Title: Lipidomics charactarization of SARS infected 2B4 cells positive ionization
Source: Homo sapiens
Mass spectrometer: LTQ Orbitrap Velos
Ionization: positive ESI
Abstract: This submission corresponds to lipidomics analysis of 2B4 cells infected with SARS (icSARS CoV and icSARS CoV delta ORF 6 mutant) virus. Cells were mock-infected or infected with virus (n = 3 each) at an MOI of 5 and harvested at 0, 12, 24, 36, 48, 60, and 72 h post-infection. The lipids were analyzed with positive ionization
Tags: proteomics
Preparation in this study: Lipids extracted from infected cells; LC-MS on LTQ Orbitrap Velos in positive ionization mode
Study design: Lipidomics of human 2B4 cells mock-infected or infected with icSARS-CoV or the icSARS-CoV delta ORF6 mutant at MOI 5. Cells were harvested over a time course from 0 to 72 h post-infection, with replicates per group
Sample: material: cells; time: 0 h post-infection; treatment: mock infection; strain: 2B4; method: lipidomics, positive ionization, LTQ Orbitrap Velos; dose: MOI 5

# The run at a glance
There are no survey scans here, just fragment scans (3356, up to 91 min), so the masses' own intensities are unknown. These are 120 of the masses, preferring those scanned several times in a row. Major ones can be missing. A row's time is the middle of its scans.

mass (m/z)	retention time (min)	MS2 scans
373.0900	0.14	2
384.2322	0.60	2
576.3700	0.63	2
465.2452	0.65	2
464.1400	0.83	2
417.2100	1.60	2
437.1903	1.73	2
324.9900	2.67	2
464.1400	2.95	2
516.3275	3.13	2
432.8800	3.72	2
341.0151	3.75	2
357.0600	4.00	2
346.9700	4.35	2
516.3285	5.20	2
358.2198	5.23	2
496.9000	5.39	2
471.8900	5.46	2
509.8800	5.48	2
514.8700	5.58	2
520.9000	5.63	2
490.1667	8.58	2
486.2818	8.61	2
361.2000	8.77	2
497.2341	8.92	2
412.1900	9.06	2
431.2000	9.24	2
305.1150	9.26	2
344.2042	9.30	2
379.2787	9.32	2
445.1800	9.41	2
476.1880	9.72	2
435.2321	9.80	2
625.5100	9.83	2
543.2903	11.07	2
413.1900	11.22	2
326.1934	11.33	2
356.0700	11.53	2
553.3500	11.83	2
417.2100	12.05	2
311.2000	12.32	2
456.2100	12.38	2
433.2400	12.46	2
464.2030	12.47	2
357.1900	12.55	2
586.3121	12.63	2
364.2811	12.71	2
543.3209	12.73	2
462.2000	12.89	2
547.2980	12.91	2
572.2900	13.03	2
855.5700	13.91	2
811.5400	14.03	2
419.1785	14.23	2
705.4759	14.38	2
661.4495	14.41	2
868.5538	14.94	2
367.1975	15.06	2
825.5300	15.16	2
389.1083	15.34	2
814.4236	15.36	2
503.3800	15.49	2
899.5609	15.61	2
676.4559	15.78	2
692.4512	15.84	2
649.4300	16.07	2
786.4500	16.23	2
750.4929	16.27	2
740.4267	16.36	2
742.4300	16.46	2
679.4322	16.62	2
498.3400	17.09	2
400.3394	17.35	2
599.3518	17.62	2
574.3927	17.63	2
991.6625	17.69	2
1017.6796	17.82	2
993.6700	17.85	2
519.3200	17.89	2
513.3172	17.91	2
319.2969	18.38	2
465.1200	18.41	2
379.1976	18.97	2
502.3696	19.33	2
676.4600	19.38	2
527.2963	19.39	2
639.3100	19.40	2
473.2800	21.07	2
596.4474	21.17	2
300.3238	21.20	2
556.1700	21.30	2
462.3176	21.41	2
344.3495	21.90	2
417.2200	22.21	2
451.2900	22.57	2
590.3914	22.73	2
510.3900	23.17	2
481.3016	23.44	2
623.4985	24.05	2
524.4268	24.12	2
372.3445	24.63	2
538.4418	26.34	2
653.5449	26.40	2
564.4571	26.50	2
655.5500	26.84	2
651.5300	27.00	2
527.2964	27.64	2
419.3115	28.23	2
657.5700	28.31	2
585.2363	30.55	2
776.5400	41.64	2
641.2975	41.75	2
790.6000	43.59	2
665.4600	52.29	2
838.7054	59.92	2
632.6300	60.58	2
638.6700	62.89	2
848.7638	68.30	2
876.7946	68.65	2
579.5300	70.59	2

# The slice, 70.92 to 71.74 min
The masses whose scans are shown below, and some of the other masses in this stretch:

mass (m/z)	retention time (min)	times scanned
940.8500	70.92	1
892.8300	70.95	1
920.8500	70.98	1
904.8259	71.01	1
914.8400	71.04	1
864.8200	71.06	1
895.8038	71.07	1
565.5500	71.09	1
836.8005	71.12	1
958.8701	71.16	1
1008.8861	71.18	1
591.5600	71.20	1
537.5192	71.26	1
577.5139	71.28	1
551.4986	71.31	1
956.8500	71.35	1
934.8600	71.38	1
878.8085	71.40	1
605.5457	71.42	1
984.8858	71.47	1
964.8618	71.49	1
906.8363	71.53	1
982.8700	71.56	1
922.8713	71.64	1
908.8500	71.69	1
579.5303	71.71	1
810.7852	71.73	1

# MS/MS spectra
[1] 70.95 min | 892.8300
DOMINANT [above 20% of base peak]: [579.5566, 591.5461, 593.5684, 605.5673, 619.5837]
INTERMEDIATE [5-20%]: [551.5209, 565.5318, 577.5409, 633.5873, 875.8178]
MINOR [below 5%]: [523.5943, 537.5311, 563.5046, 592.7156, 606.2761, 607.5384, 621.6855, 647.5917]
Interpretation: Tentative composition C56H110NO6+. Estimated probability 0.64.

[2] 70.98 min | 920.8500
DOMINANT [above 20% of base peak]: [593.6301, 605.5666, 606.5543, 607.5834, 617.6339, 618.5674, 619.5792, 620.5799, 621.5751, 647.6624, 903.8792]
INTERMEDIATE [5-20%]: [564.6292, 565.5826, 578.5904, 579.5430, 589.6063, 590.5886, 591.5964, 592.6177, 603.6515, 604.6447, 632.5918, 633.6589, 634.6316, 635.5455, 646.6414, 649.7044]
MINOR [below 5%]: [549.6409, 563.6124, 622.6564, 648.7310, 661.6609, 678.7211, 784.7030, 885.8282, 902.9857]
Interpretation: Tentative composition C58H112NO6+. What was isolated is the M+2 isotope of that ion.

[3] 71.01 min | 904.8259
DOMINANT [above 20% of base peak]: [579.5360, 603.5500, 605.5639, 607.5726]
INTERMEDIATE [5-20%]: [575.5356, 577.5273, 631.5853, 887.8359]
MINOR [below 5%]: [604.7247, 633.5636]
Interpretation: Tentative composition C57H110NO6+.

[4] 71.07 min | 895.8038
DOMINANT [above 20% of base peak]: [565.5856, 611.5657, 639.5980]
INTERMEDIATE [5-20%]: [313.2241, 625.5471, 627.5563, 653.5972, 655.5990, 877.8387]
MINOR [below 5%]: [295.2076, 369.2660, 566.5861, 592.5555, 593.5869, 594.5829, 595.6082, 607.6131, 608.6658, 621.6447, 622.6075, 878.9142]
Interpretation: Likely formula C59H106O5 ([M+H]+, ion C59H107O5+). This scan alone may not settle the call. Estimated probability 0.88.
Peak assignments: m/z 565.5856 C38H77O2+; m/z 655.5990 C44H79O3+

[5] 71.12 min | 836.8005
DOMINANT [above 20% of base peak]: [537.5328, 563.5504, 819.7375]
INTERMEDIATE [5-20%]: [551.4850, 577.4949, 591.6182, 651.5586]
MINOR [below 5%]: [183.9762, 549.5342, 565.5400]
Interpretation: Tentative composition C53H106NO5+.

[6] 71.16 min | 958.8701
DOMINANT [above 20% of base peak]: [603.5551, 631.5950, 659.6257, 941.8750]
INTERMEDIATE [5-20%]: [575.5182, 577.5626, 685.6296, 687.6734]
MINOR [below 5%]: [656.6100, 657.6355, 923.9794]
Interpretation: Ion formula C61H116NO6+; adduct and structure open. This scan alone may not settle the call.

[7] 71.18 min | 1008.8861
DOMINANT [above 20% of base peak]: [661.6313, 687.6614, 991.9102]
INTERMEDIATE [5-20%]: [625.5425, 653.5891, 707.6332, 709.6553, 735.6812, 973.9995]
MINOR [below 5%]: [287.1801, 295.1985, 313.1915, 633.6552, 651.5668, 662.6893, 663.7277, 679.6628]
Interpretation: Tentative composition C65H118NO6+.

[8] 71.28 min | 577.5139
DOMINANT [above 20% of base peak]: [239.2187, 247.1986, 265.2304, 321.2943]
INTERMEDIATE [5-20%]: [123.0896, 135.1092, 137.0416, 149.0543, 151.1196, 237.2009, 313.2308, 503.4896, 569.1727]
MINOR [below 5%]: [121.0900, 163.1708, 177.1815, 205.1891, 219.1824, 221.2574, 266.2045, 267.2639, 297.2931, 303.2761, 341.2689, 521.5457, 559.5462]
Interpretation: Ion formula C37H69O4+; adduct and structure open. This scan alone may not settle the call.

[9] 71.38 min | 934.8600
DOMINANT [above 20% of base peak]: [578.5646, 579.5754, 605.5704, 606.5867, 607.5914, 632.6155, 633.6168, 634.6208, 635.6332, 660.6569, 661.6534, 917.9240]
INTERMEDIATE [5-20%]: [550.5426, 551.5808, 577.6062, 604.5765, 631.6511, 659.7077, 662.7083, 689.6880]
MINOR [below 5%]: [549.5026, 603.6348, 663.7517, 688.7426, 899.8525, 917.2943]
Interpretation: Tentative composition C59H114NO6+. What was isolated is the M+2 isotope of that ion.

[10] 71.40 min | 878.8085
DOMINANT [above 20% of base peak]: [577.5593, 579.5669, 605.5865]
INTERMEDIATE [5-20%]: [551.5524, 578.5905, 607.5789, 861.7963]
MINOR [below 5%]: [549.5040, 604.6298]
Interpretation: Ion formula C55H108NO6+; adduct and structure open. This scan alone may not settle the call.

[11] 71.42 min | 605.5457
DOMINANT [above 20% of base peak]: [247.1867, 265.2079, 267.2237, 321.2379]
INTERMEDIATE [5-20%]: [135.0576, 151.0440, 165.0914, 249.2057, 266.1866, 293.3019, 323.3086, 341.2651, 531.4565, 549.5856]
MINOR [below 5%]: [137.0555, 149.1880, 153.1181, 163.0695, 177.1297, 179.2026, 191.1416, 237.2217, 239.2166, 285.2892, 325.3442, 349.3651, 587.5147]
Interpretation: Tentative composition C39H73O4+. This scan alone may not settle the call.

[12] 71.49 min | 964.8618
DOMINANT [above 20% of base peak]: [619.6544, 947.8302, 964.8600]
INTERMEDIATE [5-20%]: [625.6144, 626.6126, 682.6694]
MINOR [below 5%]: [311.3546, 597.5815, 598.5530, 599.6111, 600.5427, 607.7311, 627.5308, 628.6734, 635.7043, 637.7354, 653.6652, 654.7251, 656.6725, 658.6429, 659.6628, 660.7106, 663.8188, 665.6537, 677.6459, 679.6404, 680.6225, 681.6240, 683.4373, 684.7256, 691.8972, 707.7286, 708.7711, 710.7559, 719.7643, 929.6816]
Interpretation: Tentative composition C63H114NO5+. Another ion of the same compound would help confirm this.

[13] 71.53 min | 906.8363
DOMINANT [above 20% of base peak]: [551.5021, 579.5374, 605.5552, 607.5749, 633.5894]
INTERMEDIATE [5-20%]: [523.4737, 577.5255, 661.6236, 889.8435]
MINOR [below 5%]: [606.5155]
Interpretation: Tentative composition C57H112NO6+. This scan alone may not settle the call.

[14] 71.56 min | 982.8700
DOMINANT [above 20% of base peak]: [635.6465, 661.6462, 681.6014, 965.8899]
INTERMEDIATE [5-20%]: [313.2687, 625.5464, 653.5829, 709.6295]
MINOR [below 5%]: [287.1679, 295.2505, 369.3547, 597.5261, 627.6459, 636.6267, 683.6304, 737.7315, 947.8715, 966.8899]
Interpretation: Tentative composition C63H116NO6+. Estimated probability 0.81. Class: Glycerolipids.
Peak assignments: m/z 635.6465 C46H83+; m/z 653.5829 C44H77O3+; m/z 661.6462 C44H85O3+; m/z 681.6014 C45H79NO3+•; m/z 709.6295 C44H85O6+

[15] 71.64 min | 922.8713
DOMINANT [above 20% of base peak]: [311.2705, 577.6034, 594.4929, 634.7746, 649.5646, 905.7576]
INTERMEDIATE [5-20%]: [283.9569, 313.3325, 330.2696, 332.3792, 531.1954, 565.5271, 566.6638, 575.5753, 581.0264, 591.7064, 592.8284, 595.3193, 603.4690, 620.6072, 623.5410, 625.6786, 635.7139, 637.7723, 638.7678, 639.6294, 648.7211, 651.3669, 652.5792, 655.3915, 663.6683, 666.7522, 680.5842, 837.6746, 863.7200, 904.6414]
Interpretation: Tentative composition C58H116NO6+.

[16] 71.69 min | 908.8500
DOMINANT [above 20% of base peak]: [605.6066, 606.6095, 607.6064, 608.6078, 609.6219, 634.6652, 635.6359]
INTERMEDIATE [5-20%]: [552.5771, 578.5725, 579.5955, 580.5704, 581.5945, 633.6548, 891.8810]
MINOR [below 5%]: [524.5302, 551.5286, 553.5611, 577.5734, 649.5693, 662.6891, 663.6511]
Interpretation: Tentative composition C57H112NO6+. What was isolated is the M+2 isotope of that ion.

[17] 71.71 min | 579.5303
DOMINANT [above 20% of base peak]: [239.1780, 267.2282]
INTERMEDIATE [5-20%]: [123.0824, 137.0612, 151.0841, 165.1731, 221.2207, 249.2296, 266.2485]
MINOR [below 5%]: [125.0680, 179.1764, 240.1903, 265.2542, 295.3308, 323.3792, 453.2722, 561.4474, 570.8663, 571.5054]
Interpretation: Ion formula C37H71O4+; adduct and structure open. This scan alone may not settle the call.

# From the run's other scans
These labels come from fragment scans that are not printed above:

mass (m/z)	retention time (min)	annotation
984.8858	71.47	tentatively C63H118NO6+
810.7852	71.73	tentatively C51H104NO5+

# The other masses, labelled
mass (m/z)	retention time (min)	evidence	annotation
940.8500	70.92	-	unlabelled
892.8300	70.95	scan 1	tentatively C56H110NO6+
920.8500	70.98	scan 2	perhaps an isotope peak of C58H112NO6+
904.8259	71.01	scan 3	tentatively C57H110NO6+
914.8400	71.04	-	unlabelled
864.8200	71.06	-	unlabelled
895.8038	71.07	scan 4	probably C59H106O5 [M+H]+
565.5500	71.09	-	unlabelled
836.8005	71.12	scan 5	tentatively C53H106NO5+
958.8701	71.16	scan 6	probably C61H116NO6+
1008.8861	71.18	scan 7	tentatively C65H118NO6+
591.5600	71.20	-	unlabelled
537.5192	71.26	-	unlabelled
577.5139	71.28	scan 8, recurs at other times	probably C37H69O4+ (perhaps background, or a peak's tail)
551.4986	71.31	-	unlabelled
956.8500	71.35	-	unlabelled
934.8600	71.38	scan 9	perhaps an isotope peak of C59H114NO6+
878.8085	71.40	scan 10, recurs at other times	probably C55H108NO6+ (perhaps background, or a peak's tail)
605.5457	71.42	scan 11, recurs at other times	tentatively C39H73O4+ (perhaps background, or a peak's tail)
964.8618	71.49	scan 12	tentatively C63H114NO5+
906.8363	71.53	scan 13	tentatively C57H112NO6+
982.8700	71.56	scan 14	tentatively C63H116NO6+
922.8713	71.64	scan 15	tentatively C58H116NO6+
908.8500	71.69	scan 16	perhaps an isotope peak of C57H112NO6+
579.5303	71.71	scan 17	probably C37H71O4+